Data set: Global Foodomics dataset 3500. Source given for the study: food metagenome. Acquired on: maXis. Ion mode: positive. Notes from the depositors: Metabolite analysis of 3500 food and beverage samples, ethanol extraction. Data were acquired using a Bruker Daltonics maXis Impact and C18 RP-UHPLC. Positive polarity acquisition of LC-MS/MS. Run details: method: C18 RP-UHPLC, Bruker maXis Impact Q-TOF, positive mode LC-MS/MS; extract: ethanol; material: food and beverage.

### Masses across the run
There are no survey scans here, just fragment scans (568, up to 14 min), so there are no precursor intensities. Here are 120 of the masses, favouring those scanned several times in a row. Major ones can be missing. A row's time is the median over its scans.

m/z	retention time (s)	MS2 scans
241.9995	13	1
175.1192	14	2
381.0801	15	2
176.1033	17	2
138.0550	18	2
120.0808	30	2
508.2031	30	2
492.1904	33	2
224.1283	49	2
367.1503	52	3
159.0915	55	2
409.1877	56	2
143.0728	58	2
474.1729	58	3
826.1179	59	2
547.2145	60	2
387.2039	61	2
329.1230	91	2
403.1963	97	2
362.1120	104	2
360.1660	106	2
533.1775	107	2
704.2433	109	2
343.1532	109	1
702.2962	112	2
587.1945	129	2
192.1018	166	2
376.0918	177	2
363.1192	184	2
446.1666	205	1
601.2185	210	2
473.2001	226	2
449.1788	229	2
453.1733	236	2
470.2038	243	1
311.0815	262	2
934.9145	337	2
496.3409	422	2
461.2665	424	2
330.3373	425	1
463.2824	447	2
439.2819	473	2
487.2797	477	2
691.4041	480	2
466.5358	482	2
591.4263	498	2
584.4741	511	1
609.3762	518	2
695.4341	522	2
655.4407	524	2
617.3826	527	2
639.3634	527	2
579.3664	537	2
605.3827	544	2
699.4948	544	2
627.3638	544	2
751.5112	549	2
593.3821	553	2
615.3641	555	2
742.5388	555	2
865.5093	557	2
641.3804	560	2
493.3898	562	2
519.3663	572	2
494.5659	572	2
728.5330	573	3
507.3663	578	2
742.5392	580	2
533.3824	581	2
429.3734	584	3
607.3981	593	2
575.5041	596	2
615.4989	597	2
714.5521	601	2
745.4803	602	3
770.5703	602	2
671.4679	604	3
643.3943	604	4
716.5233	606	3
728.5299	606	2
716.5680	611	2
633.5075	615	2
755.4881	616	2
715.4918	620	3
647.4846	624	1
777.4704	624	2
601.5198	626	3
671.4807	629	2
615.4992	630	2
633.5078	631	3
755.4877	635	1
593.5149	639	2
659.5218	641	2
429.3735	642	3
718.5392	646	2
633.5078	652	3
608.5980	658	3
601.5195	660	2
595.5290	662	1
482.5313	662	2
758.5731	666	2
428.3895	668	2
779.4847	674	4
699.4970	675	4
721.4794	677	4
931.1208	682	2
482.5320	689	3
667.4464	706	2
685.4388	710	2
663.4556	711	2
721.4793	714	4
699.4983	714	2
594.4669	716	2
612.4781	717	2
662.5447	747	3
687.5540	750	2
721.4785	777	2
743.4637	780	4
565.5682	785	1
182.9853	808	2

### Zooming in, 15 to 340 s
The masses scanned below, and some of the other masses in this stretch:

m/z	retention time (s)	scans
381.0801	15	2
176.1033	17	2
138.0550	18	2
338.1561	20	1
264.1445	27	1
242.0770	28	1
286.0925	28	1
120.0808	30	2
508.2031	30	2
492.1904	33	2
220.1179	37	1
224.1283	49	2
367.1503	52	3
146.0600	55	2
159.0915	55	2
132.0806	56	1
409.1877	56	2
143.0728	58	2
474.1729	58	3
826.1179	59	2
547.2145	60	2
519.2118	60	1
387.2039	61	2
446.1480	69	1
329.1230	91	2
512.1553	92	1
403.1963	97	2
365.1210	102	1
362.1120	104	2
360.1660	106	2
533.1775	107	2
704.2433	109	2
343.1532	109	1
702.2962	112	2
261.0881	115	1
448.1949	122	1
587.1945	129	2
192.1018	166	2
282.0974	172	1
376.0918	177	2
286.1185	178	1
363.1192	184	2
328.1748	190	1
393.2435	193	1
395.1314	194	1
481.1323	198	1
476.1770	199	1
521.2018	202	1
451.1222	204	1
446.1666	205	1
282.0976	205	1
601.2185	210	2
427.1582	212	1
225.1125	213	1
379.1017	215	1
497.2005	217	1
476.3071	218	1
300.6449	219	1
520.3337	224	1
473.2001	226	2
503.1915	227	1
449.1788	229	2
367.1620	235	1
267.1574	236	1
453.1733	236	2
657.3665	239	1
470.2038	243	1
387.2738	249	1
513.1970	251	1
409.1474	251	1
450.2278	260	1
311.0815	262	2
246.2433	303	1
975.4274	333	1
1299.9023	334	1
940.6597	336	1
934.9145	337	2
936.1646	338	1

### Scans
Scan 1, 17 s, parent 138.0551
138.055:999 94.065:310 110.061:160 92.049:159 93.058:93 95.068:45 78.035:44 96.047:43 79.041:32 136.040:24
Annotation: Neutral losses: CO2 (carbon dioxide) to 94.065, CH2O2 (formic acid (or H2O + CO)) to 92.049. C7H7NO2, seen as [M+H]+. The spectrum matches Trigonelline, C[n+]1cccc(C(=O)[O-])c1 (MSI level 2). Class: Pyridines and derivatives.

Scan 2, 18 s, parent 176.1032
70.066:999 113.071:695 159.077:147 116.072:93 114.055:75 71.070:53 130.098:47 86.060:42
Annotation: Assigned ions: 159.077 C6H11N2O3+, 130.098 C5H12N3O+, 116.072 C5H10NO2+, 114.055 C5H8NO2+, 113.071 C5H9N2O+, 70.066 C4H8N+. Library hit: Citrulline; C6H13N3O3; [M+H]+; NC(=O)NCCCC(N)C(=O)O. Compound class: Organic acids and derivatives / Carboxylic acids and derivatives.

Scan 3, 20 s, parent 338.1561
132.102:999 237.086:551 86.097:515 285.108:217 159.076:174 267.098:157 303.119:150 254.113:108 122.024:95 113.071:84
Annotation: Neutral losses: H2O + NH3 to 303.119. Low-mass fragments fit 132.102 C6H14NO2+, 113.071 C5H9N2O+, 86.097 C5H12N+. Possible markers: 86.097 (leucine or isoleucine immonium).

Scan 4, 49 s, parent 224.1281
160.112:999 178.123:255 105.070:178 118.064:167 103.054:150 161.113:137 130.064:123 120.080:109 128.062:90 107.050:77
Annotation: Assigned product ions: 178.123 C11H16NO+, 160.112 C11H14N+. Ion formula C12H18NO3+; adduct and structure open. Confidence 1.00. Class: Carboxylic acids and derivatives.

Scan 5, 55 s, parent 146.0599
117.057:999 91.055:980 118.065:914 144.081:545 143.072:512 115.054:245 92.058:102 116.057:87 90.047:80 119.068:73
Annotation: Assigned product ions: 118.065 C8H8N+, 91.055 C7H7+. Ion formula C9H8NO+; adduct and structure open. Confidence 1.00. Class: Indoles and derivatives. May be an in-source fragment.

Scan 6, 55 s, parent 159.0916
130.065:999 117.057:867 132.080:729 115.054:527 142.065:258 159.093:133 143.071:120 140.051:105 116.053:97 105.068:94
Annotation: Fragments: 142.065 C10H8N+, 132.080 C9H10N+, 130.065 C9H8N+, 115.054 C9H7+. Ion formula C10H11N2+; adduct and structure open. Confidence 1.00.

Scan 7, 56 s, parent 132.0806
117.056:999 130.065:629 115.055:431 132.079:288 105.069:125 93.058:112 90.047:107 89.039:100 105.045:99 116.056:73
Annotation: Neutral losses: NH3 to 115.055, HCN to 105.069. Ion formula C9H10N+; adduct and structure open. This scan alone may not settle the call.

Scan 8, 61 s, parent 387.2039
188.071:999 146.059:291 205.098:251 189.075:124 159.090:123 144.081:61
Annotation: Assigned product ions: 188.071 C11H10NO2+, 146.059 C9H8NO+, 144.081 C10H10N+. Ion formula probably C20H27N4O4+. Confidence 0.61.

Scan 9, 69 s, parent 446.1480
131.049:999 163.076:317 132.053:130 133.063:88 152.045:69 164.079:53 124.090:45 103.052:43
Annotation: Formula candidates: C21H25N3O6P+ 0.71; C22H25ClN3O5+ 0.11; C26H21N3NaO3+ 0.10. If right, neutral C21H24N3O6P, [M+H]+. If C21H25N3O6P+: fragment formulas: 163.076 C10H11O2+, 152.045 C6H6N3O2+, 131.049 C9H7O+.

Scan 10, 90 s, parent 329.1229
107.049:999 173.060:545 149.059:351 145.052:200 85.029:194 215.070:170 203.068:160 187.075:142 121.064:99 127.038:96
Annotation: Peaks explained: 173.060 C11H9O2+, 149.059 C9H9O2+, 107.049 C7H7O+. Ion C15H21O8+, likely [M+H]+ of C15H20O8; structure open. Confidence 0.95.

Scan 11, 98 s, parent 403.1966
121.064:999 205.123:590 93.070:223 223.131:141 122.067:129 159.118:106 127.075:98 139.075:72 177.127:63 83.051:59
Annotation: Fragment formulas: 205.123 C13H17O2+, 121.064 C8H9O+, 93.070 C7H9+. Ion C19H31O9+, likely [M+H]+ of C19H30O9; structure open. Confidence 0.82.

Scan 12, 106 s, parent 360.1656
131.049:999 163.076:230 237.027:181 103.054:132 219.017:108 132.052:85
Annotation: Assigned product ions: 163.076 C10H11O2+, 131.049 C9H7O+, 103.054 C8H7+. [M+NH4]+ of C16H22O8; probably coniferin, COc1cc(C=CCO)ccc1OC1OC(CO)C(O)C(O)C1O or a near isomer. Confidence 0.75.
Candidates for C16H22O8 [M+NH4]+, with the chance of each: coniferin, COc1cc(C=CCO)ccc1OC1OC(CO)C(O)C(O)C1O 0.38 | COc1cc(C=CCOC2OC(CO)C(O)C(O)C2O)ccc1O 0.08 | not listed 0.54

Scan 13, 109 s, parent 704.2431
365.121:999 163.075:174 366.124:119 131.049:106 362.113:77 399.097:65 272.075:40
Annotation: Formula candidates: C34H39N3NaO12+ 0.19.

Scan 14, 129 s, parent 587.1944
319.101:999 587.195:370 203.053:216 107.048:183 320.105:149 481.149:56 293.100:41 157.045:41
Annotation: Ion C24H36NaO15+, likely [M+Na]+ of C24H36O15; structure open. Confidence 0.96. Class: Fatty Acyls.
Candidates for C24H36O15 [M+Na]+, with the chance of each: CC(C)(OC1OC(CO)C(O)C(O)C1O)C(O)C(=O)OCc1ccc(OC2OC(CO)C(O)C(O)C2O)cc1 0.45 | CC(C)(O)C(OC1OC(CO)C(O)C(O)C1O)C(=O)OCc1ccc(OC2OC(CO)C(O)C(O)C2O)cc1 (in silico) 0.03 | not listed 0.52

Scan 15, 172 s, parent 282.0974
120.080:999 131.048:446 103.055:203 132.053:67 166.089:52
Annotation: Assigned product ions: 131.048 C9H7O+, 120.080 C8H10N+, 103.055 C8H7+. Ion formula probably C13H16NO6+. Confidence 0.67. Class: Carboxylic acids and derivatives.

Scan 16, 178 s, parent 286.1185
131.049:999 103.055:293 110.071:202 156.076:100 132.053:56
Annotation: Fragments: 156.076 C6H10N3O2+, 131.049 C9H7O+, 110.071 C5H8N3+, 103.055 C8H7+. Formula only (level 4): C15H15N3O3, [M+H]+.

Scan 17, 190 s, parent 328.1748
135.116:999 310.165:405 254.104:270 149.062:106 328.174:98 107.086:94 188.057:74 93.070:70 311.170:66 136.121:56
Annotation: Formula candidates: C16H26NO6+ 0.88. If right, neutral C16H25NO6, [M+H]+. If C16H26NO6+: fragment formulas: 310.165 C16H24NO5+, 135.116 C10H15+, 107.086 C8H11+, 93.070 C7H9+.

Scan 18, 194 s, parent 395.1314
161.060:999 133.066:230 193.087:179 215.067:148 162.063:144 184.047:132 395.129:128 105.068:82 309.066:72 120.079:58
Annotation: Neutral losses: C6H12O6 to 215.067. Fragments: 215.067 C11H12NaO3+, 193.087 C11H13O3+, 161.060 C10H9O2+, 133.066 C9H9O+. Ion C17H24NaO9+, likely [M+Na]+ of C17H24O9; structure open. Confidence 0.73.
Candidates for C17H24O9 [M+Na]+, with the chance of each: Isosyringin, COc1cc(C=CCOC2OC(CO)C(O)C(O)C2O)cc(OC)c1O 0.13 | not listed 0.87

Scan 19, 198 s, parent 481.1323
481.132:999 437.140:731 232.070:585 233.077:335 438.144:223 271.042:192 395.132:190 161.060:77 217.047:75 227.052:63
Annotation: Fragments: 437.140 C19H26NaO10+, 395.132 C17H24NaO9+, 271.042 C9H12NaO8+, 233.077 C11H14NaO4+, 217.047 C10H10NaO4+, 161.060 C10H9O2+. Ion C20H26NaO12+, likely [M+Na]+ of C20H26O12; structure open. Confidence 0.96. Class: Organooxygen compounds.
Candidates for C20H26O12 [M+Na]+, with the chance of each: COc1cc(C=CCO)cc(OC)c1OC1OC(COC(=O)CC(=O)O)C(O)C(O)C1O (in silico) 0.20 | not listed 0.80

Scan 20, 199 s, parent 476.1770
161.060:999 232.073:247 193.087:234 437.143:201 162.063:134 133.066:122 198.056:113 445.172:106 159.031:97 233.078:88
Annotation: Appears at about the same time as scan 19, and the two masses fit one molecule, C20H26O12, as [M+Na]+ there and [M+NH4]+ here. That would make the ion C20H30NO12+.

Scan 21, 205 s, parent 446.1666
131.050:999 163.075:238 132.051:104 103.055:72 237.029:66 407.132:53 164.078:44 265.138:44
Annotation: Ion C19H28NO11+, likely [M+NH4]+ of C19H24O11; structure open. Another ion of the same compound would help confirm this. Confidence 0.84.

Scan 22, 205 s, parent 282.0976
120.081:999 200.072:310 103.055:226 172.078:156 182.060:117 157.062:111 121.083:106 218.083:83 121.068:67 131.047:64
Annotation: Ion C13H16NO6+, likely [M+H]+ of C13H15NO6; structure open. Confidence 0.95. Class: Carboxylic acids and derivatives.
Candidates for C13H15NO6 [M+H]+, with the chance of each: O=C(O)CC(O)C(=O)NC(Cc1ccccc1)C(=O)O (in silico) 0.15 | O=C(CC(O)C(=O)O)NC(Cc1ccccc1)C(=O)O (in silico) 0.07 | not listed 0.78

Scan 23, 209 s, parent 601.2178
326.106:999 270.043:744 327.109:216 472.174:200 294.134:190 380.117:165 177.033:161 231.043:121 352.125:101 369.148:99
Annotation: Neutral losses: C5H7NO3 to 472.174. Formula candidates: C33H33N2O9+ 0.13.

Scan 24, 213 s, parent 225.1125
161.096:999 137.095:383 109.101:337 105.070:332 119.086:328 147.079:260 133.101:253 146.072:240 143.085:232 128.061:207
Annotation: Fragment formulas: 161.096 C11H13O+, 137.095 C9H13O+, 109.101 C8H13+, 105.070 C8H9+. Ion C12H17O4+, likely [M+H]+ of C12H16O4; structure open. Confidence 0.95.

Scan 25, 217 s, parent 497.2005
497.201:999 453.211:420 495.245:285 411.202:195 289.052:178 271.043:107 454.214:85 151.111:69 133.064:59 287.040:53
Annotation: Neutral losses: CO2 to 453.211. Assigned product ions: 453.211 C21H34NaO9+, 411.202 C21H31O8+, 289.052 C9H14NaO9+. Ion formula probably C22H34NaO11+. Confidence 0.74.

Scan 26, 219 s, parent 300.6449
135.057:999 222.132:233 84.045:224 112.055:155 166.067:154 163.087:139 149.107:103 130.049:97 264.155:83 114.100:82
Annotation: No confident match or formula.

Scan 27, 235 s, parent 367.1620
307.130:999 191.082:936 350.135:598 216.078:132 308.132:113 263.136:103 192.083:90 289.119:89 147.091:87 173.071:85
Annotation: Neutral losses: NH3 to 350.135. Peaks explained: 307.130 C15H19N2O5+, 191.082 C10H11N2O2+. Ion C16H23N4O6+, likely [M+NH4]+ of C16H19N3O6; structure open. Confidence 0.74.

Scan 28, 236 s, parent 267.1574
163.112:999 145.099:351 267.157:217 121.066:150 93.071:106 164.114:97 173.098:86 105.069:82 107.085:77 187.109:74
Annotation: Low-mass fragments fit 107.085 C8H11+.

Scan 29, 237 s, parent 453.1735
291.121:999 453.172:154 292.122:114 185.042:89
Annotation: Fragments: 291.121 C14H20NaO5+, 185.042 C6H10NaO5+. Ion C20H30NaO10+, likely [M+Na]+ of C20H30O10; structure open. Confidence 0.98.

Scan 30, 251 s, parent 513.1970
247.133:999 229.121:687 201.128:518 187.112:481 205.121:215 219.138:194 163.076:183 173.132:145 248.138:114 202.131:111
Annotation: Ion formula C24H33O12+; adduct and structure open. Confidence 0.99. Class: Prenol lipids.

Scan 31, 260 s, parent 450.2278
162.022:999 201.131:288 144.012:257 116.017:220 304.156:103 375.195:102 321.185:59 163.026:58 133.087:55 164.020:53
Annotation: Assigned product ions: 201.131 C11H21OS+, 162.022 C5H8NO3S+. Ion C19H36N3O7S+, likely [M+H]+ of C19H35N3O7S; structure open. Confidence 0.97. Class: Carboxylic acids and derivatives.
Candidates for C19H35N3O7S [M+H]+, with the chance of each: CCCCCCC(CCO)SCC(NC(=O)CCC(N)C(=O)O)C(=O)NCC(=O)O (in silico) 0.09 | NC(CCC(=O)NC(CSCCCCCCCCCO)C(=O)NCC(=O)O)C(=O)O (in silico) 0.08 | not listed 0.83

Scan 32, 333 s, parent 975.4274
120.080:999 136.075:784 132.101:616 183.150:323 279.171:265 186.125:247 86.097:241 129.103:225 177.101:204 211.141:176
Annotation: Low-mass fragments fit 129.103 C6H13N2O+, 86.097 C5H12N+. Possible markers: 86.097 (leucine or isoleucine immonium).

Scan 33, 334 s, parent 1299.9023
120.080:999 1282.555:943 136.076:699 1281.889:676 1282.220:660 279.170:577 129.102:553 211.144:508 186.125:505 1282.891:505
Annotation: Neutral losses: H2O to 1281.889. Low-mass fragments fit 120.080 C8H10N+. Possible markers: 120.080 (phenylalanine immonium).

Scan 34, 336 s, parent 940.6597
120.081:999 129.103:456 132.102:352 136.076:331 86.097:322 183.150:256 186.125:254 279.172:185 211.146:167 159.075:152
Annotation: Low-mass fragments fit 136.076 C8H10NO+, 129.103 C6H13N2O+, 120.081 C8H10N+, 86.097 C5H12N+. Possible markers: 136.076 (tyrosine immonium), 120.081 (phenylalanine immonium), 86.097 (leucine or isoleucine immonium).

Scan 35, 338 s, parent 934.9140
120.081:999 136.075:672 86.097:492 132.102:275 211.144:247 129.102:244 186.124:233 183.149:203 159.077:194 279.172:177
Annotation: Low-mass fragments fit 132.102 C6H14NO2+, 129.102 C6H13N2O+, 120.081 C8H10N+, 86.097 C5H12N+. Possible markers: 120.081 (phenylalanine immonium), 86.097 (leucine or isoleucine immonium).

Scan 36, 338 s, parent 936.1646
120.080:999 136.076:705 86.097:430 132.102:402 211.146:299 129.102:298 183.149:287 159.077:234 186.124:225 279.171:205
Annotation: Low-mass fragments fit 136.076 C8H10NO+, 132.102 C6H14NO2+, 129.102 C6H13N2O+, 120.080 C8H10N+, 86.097 C5H12N+. Possible markers: 136.076 (tyrosine immonium), 120.080 (phenylalanine immonium), 86.097 (leucine or isoleucine immonium).

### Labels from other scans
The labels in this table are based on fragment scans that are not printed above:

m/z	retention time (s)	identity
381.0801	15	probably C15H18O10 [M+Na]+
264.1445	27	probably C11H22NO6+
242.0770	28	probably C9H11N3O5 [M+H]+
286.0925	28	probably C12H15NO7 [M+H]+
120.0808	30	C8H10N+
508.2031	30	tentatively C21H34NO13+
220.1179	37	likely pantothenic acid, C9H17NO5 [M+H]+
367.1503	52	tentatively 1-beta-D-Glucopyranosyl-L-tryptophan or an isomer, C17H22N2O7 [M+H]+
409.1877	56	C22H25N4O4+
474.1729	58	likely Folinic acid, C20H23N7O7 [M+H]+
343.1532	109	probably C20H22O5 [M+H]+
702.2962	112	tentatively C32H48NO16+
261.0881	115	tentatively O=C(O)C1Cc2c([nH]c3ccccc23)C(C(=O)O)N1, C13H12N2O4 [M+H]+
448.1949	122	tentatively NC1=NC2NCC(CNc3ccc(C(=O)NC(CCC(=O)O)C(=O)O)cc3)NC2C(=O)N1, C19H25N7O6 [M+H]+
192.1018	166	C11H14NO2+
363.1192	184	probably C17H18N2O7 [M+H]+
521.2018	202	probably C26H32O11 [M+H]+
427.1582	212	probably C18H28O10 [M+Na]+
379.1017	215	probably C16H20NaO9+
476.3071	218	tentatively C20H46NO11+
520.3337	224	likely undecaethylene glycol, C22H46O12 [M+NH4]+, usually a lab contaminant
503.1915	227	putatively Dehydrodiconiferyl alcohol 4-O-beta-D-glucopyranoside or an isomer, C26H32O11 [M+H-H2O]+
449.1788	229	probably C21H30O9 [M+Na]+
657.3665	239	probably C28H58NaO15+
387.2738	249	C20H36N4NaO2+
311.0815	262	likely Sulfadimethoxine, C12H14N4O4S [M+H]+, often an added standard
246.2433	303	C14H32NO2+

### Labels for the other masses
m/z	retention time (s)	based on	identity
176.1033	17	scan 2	putatively Citrulline, C6H13N3O3 [M+H]+
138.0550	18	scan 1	putatively Trigonelline, C7H7NO2 [M+H]+
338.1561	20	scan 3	unknown
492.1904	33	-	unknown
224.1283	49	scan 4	C12H18NO3+
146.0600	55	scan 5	C9H8NO+
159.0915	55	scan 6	C10H11N2+
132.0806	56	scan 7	probably C9H10N+
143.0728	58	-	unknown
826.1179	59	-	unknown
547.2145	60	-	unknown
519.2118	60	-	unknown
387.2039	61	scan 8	tentatively C20H27N4O4+
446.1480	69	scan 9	unknown
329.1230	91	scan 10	probably C15H20O8 [M+H]+
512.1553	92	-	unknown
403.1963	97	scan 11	probably C19H30O9 [M+H]+
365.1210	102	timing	probably [M+Na]+ of the molecule that gives 360.1660 (likely coniferin or an isomer)
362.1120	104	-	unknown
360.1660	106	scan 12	likely coniferin or an isomer, C16H22O8 [M+NH4]+
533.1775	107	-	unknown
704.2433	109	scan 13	unknown
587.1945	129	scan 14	probably C24H36O15 [M+Na]+
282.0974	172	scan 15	tentatively C13H16NO6+
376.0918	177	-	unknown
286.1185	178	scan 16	probably C15H15N3O3 [M+H]+
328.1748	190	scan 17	unknown
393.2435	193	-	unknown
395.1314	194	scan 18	probably C17H24O9 [M+Na]+
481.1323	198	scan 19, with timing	probably [M+Na]+ of the molecule that gives 476.1770 (C20H26O12)
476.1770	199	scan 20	probably C20H26O12 [M+NH4]+
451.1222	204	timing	probably [M+Na]+ of the molecule that gives 446.1666 (C19H24O11)
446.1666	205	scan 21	probably C19H24O11 [M+NH4]+
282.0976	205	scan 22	probably C13H15NO6 [M+H]+
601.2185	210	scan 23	unknown
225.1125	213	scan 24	probably C12H16O4 [M+H]+
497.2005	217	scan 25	tentatively C22H34NaO11+
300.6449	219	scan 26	unknown
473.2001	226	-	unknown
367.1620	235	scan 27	probably C16H19N3O6 [M+NH4]+
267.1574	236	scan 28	unknown
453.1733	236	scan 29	probably C20H30O10 [M+Na]+
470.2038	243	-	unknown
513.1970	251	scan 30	C24H33O12+
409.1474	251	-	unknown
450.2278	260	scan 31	probably C19H35N3O7S [M+H]+
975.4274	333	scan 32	unknown
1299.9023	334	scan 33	unknown
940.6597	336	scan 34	unknown
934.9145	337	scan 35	unknown
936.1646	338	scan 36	unknown

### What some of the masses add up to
- At 106 s, 2 masses probably come from one molecule, likely coniferin or an isomer (C16H22O8): 360.1660 [M+NH4]+ and 365.1210 [M+Na]+.
- At 199 s, 2 masses probably come from one molecule, C20H26O12: 476.1770 [M+NH4]+ and 481.1323 [M+Na]+.
- At 205 s, 2 masses probably come from one molecule, C19H24O11: 446.1666 [M+NH4]+ and 451.1222 [M+Na]+.